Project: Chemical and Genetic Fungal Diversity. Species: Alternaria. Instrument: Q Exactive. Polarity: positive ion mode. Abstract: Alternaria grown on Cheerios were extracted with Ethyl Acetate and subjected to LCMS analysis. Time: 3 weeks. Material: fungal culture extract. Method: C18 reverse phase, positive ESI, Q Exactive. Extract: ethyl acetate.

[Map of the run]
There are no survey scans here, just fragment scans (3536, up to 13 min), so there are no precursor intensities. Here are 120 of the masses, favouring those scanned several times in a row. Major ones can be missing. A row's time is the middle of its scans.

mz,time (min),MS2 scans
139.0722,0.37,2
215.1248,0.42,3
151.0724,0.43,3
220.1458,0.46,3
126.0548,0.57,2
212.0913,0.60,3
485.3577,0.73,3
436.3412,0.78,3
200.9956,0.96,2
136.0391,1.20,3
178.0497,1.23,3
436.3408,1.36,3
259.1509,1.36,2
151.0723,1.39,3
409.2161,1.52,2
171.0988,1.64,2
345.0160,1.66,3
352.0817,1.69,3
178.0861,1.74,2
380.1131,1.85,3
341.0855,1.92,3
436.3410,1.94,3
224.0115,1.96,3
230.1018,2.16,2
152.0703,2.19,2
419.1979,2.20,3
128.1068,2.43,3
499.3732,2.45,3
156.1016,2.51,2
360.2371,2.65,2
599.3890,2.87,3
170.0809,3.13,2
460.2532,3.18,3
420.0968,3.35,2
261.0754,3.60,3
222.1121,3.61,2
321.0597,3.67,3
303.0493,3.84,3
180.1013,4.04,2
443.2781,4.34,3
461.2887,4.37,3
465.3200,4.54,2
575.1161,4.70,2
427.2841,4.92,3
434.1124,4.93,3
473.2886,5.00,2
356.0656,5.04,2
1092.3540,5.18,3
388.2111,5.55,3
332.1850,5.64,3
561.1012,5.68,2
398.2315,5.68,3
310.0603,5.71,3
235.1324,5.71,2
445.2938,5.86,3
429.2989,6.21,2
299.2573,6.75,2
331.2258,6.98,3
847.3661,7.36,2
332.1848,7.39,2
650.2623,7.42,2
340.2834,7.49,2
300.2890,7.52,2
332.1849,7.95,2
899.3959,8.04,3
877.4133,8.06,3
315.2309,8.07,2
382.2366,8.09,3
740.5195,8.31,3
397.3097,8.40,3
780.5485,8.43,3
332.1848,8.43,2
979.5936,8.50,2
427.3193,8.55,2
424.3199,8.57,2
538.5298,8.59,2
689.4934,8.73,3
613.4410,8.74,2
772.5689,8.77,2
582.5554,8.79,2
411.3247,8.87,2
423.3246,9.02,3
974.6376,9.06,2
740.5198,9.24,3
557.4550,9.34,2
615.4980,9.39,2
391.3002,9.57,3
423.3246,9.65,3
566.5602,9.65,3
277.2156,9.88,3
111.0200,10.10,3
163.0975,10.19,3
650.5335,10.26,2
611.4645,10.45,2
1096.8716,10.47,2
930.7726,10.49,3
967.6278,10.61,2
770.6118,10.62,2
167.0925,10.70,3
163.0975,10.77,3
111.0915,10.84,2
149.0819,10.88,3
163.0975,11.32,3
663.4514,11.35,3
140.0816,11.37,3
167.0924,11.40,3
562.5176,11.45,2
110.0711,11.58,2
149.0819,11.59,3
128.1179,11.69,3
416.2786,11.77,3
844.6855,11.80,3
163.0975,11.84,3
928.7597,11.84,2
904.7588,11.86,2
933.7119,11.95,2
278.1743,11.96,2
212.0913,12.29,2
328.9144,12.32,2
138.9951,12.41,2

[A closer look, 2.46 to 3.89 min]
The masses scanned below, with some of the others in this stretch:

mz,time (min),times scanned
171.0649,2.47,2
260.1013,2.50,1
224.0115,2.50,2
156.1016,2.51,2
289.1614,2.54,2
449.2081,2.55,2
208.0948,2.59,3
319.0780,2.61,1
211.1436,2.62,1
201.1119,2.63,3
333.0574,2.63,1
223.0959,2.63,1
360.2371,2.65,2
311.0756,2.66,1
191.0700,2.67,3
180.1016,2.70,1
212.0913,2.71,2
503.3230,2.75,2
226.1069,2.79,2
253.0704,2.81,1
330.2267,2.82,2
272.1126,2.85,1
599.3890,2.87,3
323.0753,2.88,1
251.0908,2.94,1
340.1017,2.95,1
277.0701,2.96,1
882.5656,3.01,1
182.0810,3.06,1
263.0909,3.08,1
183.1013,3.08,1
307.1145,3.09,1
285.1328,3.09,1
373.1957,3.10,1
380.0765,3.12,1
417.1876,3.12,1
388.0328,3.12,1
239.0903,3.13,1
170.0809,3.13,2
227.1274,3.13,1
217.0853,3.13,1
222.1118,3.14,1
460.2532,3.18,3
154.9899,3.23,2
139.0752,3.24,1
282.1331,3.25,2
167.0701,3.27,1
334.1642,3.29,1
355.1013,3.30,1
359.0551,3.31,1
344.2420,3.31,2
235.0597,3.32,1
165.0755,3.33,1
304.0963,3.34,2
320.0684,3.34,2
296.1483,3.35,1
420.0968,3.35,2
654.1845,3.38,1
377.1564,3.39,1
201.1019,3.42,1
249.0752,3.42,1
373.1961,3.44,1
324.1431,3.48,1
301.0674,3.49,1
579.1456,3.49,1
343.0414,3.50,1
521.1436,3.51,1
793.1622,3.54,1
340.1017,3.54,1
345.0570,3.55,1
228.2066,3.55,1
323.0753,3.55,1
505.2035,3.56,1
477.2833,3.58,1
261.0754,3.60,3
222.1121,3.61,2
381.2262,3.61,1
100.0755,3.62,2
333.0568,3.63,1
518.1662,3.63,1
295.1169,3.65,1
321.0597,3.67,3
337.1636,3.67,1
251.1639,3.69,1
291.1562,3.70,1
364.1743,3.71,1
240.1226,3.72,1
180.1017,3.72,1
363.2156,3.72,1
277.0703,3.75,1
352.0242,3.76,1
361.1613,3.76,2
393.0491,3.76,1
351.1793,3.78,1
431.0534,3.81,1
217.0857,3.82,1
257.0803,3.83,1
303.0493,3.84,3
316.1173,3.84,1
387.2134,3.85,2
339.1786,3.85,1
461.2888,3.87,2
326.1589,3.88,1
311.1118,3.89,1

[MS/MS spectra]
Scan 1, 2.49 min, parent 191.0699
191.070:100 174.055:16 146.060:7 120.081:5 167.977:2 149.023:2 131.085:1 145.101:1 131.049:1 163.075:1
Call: Precursor loses C3H6 to 149.023. By mass alone: 131.085 C10H11+.

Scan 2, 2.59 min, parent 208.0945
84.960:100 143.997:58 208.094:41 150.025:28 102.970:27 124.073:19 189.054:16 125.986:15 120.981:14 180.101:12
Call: The ion is C9H15NNaO3+. Another ion of the same compound would help confirm this. Some main peaks are unassigned, so the spectrum may be mixed.

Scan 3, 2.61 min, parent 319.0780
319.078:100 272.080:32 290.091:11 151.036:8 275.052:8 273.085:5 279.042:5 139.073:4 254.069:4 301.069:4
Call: Likely formula C14H16O7 ([M+Na]+, ion C14H16NaO7+).

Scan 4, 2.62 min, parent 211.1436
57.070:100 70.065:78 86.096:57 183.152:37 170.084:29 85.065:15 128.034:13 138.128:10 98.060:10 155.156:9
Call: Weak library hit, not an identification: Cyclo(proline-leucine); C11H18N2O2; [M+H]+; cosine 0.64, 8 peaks. Ranked ion formulas (unconfirmed): C11H19N2O2+, score 0.45. By mass alone: 138.128 C9H16N+, 98.060 C5H8NO+, 86.096 C5H12N+, 85.065 C5H9O+, 70.065 C4H8N+, 57.070 C4H9+.

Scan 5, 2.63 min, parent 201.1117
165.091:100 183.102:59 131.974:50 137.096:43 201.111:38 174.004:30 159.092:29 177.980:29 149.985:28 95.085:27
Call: Likely formula C10H16O4 ([M+H]+, ion C10H17O4+).

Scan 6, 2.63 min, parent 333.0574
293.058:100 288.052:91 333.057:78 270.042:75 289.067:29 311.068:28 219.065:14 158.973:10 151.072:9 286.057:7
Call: The ion is C14H14NaO8+. Another ion of the same compound would help confirm this. Some main peaks are unassigned, so the spectrum may be mixed.

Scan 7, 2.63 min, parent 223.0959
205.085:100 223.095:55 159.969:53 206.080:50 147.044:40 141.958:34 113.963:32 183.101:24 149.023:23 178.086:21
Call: Likely formula C12H14O4 ([M+H]+, ion C12H15O4+).

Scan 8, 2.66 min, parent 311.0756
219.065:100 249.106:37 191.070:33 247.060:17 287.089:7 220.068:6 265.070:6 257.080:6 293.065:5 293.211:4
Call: Likely formula C14H14O8 ([M+H]+, ion C14H15O8+).
Peak assignments:
- 293.065 C14H13O7+ (loss of H2O)
- 265.070 C13H13O6+ (loss of CH2O2)
- 247.060 C13H11O5+ (loss of CH2O2 + H2O)
- 219.065 C12H11O4+ (loss of C2H4O4)
- 191.070 C11H11O3+

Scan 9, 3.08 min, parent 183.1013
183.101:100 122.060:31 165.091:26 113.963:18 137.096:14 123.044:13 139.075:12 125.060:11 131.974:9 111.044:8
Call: Likely formula C10H14O3 ([M+H]+, ion C10H15O3+).
Peak assignments:
- 183.101 C10H15O3+ (precursor)
- 165.091 C10H13O2+ (loss of H2O)
- 139.075 C8H11O2+ (loss of C2H4O)
- 137.096 C9H13O+ (loss of CH2O2)
- 125.060 C7H9O2+ (loss of C3H6O)
- 123.044 C7H7O2+ (loss of C3H8O)
- 111.044 C6H7O2+ (loss of C4H8O)

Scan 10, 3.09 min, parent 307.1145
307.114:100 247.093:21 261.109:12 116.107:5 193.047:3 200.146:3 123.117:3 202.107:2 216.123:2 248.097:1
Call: Likely formula C14H20O6 ([M+Na]+, ion C14H20NaO6+).
Peak assignments:
- 307.114 C14H20NaO6+ (precursor)
- 261.109 C13H18NaO4+ (loss of CH2O2)
- 247.093 C12H16NaO4+ (loss of C2H4O2)
- 193.047 C8H10NaO4+
- 123.117 C9H15+

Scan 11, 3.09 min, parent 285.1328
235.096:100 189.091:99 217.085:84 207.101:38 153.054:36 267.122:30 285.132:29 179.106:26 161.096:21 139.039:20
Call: Elutes with scan 10, and the two masses fit one molecule, C14H20O6, as [M+Na]+ there and [M+H]+ here. The ion is then C14H21O6+.
Peak assignments:
- 285.132 C14H21O6+ (precursor)
- 267.122 C14H19O5+ (loss of H2O)
- 235.096 C13H15O4+
- 217.085 C13H13O3+
- 207.101 C12H15O3+ (loss of C2H6O3)
- 189.091 C12H13O2+
- 179.106 C11H15O2+
- 161.096 C11H13O+
- 153.054 C8H9O3+
- 139.039 C7H7O3+

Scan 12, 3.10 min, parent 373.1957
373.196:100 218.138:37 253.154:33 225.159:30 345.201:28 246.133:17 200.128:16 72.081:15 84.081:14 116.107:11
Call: Likely formula C17H28N2O7 ([M+H]+, ion C17H29N2O7+).
Peak assignments:
- 373.196 C17H29N2O7+ (precursor)
- 345.201 C16H29N2O6+ (loss of CO)
- 253.154 C13H21N2O3+
- 246.133 C11H20NO5+
- 225.159 C12H21N2O2+
- 218.138 C10H20NO4+
- 200.128 C10H18NO3+
- 116.107 C6H14NO+
- 84.081 C5H10N+
- 72.081 C4H10N+

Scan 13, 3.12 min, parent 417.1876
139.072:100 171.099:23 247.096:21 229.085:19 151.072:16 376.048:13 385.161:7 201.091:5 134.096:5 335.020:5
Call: Tentative composition C21H30NaO7+.
Peak assignments:
- 385.161 C20H26NaO6+ (loss of CH4O)
- 247.096 C14H15O4+
- 229.085 C14H13O3+
- 201.091 C13H13O2+
- 171.099 C7H16NaO3+
- 151.072 C7H12NaO2+
- 139.072 C6H12NaO2+

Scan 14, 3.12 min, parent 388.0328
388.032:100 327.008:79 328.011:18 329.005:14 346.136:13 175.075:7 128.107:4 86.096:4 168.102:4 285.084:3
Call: Ranked ion formulas (unconfirmed): C16H16FKN3OS2+, score 0.46. By mass alone: 128.107 C7H14NO+.

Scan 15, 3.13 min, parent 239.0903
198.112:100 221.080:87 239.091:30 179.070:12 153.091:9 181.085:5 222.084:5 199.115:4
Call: Likely formula C12H14O5 ([M+H]+, ion C12H15O5+).

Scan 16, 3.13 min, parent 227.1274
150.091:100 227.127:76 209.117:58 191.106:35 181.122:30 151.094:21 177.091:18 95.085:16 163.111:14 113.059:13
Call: Likely formula C12H18O4 ([M+H]+, ion C12H19O4+).
Peak assignments:
- 227.127 C12H19O4+ (precursor)
- 209.117 C12H17O3+ (loss of H2O)
- 191.106 C12H15O2+ (loss of 2 H2O)
- 181.122 C11H17O2+ (loss of CH2O2)
- 177.091 C11H13O2+
- 163.111 C11H15O+ (loss of CH2O2 + H2O)
- 113.059 C6H9O2+
- 95.085 C7H11+

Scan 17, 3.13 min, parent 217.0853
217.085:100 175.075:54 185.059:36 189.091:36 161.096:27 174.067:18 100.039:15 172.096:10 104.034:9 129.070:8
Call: The ion is C13H13O3+.
Peak assignments:
- 217.085 C13H13O3+ (precursor)
- 189.091 C12H13O2+ (loss of CO)
- 185.059 C12H9O2+ (loss of CH4O)
- 175.075 C11H11O2+ (loss of C2H2O)
- 174.067 C11H10O2+•
- 161.096 C11H13O+ (loss of C2O2)
- 129.070 C10H9+ (loss of C3H4O3)

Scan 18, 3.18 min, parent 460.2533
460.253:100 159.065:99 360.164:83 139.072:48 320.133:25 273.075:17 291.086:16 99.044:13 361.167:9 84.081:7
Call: Likely formula C22H37NO9 ([M+H]+, ion C22H38NO9+).
Structure candidates for C22H37NO9 [M+H]+, most likely first:
- COC(=O)CCC(=O)OCCOC(=O)CCC(=O)OCCN1C(C)(C)CC(O)CC1(C)C (in silico) (18%)
- something else (82%)
Peak assignments:
- 460.253 C22H38NO9+ (precursor)
- 360.164 C16H26NO8+
- 320.133 C13H22NO8+
- 159.065 C7H11O4+
- 99.044 C5H7O2+
- 84.081 C5H10N+

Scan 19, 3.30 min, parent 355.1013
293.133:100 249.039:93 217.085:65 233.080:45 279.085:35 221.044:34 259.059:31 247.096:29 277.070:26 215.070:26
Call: Likely formula C16H18O9 ([M+H]+, ion C16H19O9+).
Peak assignments:
- 279.085 C14H15O6+ (loss of C2H4O3)
- 277.070 C14H13O6+ (loss of C2H6O3)
- 259.059 C14H11O5+
- 249.039 C12H9O6+
- 247.096 C14H15O4+
- 233.080 C13H13O4+
- 221.044 C11H9O5+
- 217.085 C13H13O3+
- 215.070 C13H11O3+

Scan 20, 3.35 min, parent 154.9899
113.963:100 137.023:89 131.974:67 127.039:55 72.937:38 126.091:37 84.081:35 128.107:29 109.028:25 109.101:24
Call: Reads as iron adduct ion (FeC4H7N2O+).

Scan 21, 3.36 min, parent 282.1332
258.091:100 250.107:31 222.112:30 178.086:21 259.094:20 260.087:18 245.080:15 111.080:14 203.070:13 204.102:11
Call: Likely formula C14H19NO5 ([M+H]+, ion C14H20NO5+).

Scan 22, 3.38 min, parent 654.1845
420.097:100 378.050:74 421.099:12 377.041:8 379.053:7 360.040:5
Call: Ranked ion formulas (unconfirmed): C34H34NNaO9P+, score 0.08.

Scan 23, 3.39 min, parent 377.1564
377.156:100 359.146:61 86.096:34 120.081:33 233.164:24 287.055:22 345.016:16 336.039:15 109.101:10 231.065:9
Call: Precursor loses H2O to 359.146. By mass alone: 120.081 C8H10N+, 109.101 C8H13+, 86.096 C5H12N+.

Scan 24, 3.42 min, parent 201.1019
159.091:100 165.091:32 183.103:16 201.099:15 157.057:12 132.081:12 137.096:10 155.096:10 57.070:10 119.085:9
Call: The ion is C12H13N2O+.
Peak assignments:
- 159.091 C10H11N2+ (loss of C2H2O)
- 132.081 C9H10N+ (loss of C3H3NO)
- 119.085 C9H11+ (loss of C3H2N2O)
- 57.070 C4H9+

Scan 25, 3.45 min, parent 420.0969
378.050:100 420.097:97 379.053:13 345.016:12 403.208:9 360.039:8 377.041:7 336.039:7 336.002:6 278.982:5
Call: Reads as iron adduct ion (FeC18H24N2O6+).

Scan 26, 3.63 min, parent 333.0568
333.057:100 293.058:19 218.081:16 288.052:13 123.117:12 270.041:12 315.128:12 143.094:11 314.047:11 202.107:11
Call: By mass alone: 123.117 C9H15+.

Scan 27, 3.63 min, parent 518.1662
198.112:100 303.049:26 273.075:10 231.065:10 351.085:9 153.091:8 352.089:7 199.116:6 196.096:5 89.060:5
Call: No confident match or formula.

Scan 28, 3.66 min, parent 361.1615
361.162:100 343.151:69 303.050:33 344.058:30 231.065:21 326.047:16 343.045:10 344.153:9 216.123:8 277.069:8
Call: Likely formula C18H26O6 ([M+Na]+, ion C18H26NaO6+).

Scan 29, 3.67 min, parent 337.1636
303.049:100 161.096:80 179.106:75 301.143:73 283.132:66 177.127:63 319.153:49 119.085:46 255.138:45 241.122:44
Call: Likely formula C18H24O6 ([M+H]+, ion C18H25O6+).
Peak assignments:
- 319.153 C18H23O5+ (loss of H2O)
- 301.143 C18H21O4+ (loss of 2 H2O)
- 283.132 C18H19O3+ (loss of 3 H2O)
- 255.138 C17H19O2+
- 241.122 C16H17O2+
- 179.106 C11H15O2+
- 177.127 C12H17O+
- 161.096 C11H13O+
- 119.085 C9H11+

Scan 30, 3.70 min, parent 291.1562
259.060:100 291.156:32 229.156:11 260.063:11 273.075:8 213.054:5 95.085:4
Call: The ion is C15H24NaO4+. This scan alone may not settle the call. Some main peaks are unassigned, so the spectrum may be mixed.

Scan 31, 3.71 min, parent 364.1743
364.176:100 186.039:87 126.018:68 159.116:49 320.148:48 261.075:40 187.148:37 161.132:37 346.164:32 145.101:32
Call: Likely formula C19H25NO6 ([M+H]+, ion C19H26NO6+).
Peak assignments:
- 364.176 C19H26NO6+ (precursor)
- 346.164 C19H24NO5+ (loss of H2O)
- 320.148 C17H22NO5+ (loss of C2H4O)
- 261.075 C14H13O5+
- 187.148 C14H19+
- 186.039 C7H8NO5+
- 161.132 C12H17+
- 159.116 C12H15+
- 145.101 C11H13+
- 126.018 C5H4NO3+

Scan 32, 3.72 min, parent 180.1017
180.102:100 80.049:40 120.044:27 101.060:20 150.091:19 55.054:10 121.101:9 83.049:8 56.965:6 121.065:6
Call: The ion is C10H14NO2+.
Peak assignments:
- 180.102 C10H14NO2+ (precursor)
- 150.091 C9H12NO+ (loss of CH2O)
- 121.101 C9H13+ (loss of CHNO2)
- 121.065 C8H9O+ (loss of C2H5NO)
- 120.044 C7H6NO+ (loss of C3H8O)
- 101.060 C5H9O2+ (loss of C5H5N)
- 83.049 C5H7O+ (loss of C5H7NO)
- 80.049 C5H6N+
- 55.054 C4H7+

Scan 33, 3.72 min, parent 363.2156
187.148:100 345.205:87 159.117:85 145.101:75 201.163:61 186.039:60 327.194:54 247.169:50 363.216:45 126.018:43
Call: Likely formula C21H30O5 ([M+H]+, ion C21H31O5+).
Peak assignments:
- 363.216 C21H31O5+ (precursor)
- 345.205 C21H29O4+ (loss of H2O)
- 327.194 C21H27O3+ (loss of 2 H2O)
- 247.169 C16H23O2+
- 201.163 C15H21+
- 187.148 C14H19+
- 159.117 C12H15+
- 145.101 C11H13+

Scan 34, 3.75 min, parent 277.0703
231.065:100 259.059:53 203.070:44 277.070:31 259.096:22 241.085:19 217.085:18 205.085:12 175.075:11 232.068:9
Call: The ion is C14H13O6+.
Peak assignments:
- 277.070 C14H13O6+ (precursor)
- 259.059 C14H11O5+ (loss of H2O)
- 231.065 C13H11O4+ (loss of CH2O2)
- 205.085 C12H13O3+ (loss of C2O3)
- 203.070 C12H11O3+ (loss of C2H2O3)
- 175.075 C11H11O2+

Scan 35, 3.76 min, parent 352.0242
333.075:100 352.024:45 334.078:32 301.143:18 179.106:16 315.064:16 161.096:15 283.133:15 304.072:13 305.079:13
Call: The ion is C16H11NNaO5S+. Another ion of the same compound would help confirm this. Some main peaks are unassigned, so the spectrum may be mixed.

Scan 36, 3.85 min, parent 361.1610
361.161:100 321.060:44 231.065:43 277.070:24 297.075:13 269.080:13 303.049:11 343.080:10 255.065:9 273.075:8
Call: Reads as metal adduct ion.

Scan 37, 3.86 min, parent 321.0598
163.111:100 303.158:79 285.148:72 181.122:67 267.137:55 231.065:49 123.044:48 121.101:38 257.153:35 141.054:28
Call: The ion is C15H13O8+. This scan alone may not settle the call. Some main peaks are unassigned, so the spectrum may be mixed.

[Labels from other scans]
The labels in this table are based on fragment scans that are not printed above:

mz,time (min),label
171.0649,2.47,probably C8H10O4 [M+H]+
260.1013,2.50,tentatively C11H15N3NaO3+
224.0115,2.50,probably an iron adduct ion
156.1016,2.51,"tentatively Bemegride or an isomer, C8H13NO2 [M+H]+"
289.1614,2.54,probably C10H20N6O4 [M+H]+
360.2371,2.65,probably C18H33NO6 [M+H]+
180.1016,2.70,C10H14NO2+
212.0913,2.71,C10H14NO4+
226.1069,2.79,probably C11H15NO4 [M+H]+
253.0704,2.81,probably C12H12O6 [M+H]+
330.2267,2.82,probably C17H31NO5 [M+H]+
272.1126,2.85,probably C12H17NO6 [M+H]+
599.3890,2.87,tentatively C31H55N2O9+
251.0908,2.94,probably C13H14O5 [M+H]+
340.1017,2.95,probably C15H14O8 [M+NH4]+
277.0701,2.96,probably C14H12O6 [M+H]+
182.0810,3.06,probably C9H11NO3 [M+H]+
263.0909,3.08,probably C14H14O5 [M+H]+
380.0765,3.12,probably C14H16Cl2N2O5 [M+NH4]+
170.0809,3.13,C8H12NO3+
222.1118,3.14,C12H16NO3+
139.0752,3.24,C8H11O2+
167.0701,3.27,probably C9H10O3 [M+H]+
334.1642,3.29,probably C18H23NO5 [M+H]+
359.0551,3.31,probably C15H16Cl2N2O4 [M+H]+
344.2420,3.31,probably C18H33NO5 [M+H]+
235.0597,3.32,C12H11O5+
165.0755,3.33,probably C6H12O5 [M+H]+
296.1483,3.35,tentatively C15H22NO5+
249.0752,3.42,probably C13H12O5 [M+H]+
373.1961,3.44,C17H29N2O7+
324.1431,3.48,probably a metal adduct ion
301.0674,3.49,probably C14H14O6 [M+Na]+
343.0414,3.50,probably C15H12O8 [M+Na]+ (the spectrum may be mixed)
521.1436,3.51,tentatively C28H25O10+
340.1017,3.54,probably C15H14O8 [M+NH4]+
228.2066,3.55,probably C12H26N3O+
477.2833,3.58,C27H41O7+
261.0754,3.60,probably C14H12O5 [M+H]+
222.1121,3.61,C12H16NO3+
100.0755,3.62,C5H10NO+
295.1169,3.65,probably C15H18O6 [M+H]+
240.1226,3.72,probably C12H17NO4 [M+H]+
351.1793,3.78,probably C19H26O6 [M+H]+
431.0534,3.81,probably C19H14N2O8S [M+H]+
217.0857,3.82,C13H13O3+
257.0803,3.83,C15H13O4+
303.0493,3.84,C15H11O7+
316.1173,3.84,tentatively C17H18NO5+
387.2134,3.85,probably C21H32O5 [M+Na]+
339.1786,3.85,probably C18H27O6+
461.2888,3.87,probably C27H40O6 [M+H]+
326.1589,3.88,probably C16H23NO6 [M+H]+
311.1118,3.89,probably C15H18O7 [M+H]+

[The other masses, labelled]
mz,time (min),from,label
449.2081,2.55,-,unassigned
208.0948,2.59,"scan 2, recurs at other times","probably C9H15NNaO3+ (the spectrum may be mixed) (perhaps background, or a peak's tail)"
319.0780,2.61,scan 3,probably C14H16O7 [M+Na]+
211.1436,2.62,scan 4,unassigned
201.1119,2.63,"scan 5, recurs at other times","probably C10H16O4 [M+H]+ (perhaps background, or a peak's tail)"
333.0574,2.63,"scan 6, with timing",probably [M+Na]+ of the molecule that gives 311.0756 (C14H14O8)
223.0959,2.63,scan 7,probably C12H14O4 [M+H]+
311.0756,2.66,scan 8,probably C14H14O8 [M+H]+
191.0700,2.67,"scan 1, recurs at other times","unassigned (perhaps background, or a peak's tail)"
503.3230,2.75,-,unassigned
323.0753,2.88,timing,probably [M+H]+ of the molecule that gives 340.1017 (C15H14O8)
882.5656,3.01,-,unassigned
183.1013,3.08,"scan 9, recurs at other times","probably C10H14O3 [M+H]+ (perhaps background, or a peak's tail)"
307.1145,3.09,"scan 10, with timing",probably [M+Na]+ of the molecule that gives 285.1328 (C14H20O6)
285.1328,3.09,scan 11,probably C14H20O6 [M+H]+
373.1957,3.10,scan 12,probably C17H28N2O7 [M+H]+
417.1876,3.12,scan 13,tentatively C21H30NaO7+
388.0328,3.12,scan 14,unassigned
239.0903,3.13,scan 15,probably C12H14O5 [M+H]+
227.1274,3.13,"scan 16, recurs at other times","probably C12H18O4 [M+H]+ (perhaps background, or a peak's tail)"
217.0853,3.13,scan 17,C13H13O3+
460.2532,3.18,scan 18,probably C22H37NO9 [M+H]+
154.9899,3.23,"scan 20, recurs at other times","probably an iron adduct ion (perhaps background, or a peak's tail)"
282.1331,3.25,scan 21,probably C14H19NO5 [M+H]+
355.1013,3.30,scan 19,probably C16H18O9 [M+H]+
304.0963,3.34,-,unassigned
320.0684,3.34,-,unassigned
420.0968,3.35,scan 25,probably an iron adduct ion
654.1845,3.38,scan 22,unassigned
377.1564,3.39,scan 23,unassigned
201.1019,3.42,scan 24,C12H13N2O+
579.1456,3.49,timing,probably [2M+Na]+ of the molecule that gives 301.0674 (C14H14O6)
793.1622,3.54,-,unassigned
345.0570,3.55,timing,probably [M+Na]+ of the molecule that gives 340.1017 (C15H14O8)
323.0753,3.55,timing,probably [M+H]+ of the molecule that gives 340.1017 (C15H14O8)
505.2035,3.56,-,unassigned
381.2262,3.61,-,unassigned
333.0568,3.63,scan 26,unassigned
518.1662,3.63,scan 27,unassigned
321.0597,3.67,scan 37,probably C15H13O8+ (the spectrum may be mixed)
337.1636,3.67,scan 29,probably C18H24O6 [M+H]+
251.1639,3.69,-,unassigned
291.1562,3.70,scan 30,probably C15H24NaO4+ (the spectrum may be mixed)
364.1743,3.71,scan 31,probably C19H25NO6 [M+H]+
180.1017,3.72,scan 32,C10H14NO2+
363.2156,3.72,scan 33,probably C21H30O5 [M+H]+
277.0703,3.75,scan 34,C14H13O6+
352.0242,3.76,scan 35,probably C16H11NNaO5S+ (the spectrum may be mixed)
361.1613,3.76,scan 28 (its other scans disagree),probably C18H26O6 [M+Na]+
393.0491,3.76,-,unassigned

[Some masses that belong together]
- At 2.66 min, 2 masses probably come from one molecule, C14H14O8: 311.0756 [M+H]+ and 333.0574 [M+Na]+.
- At 2.95 min, 2 masses probably come from one molecule, C15H14O8: 340.1017 [M+NH4]+ and 323.0753 [M+H]+.
- At 3.09 min, 2 masses probably come from one molecule, C14H20O6: 285.1328 [M+H]+ and 307.1145 [M+Na]+.
- At 3.49 min, 2 masses probably come from one molecule, C14H14O6: 301.0674 [M+Na]+ and 579.1456 [2M+Na]+.
- At 3.54 min, 3 masses probably come from one molecule, C15H14O8: 340.1017 [M+NH4]+, 323.0753 [M+H]+ and 345.0570 [M+Na]+.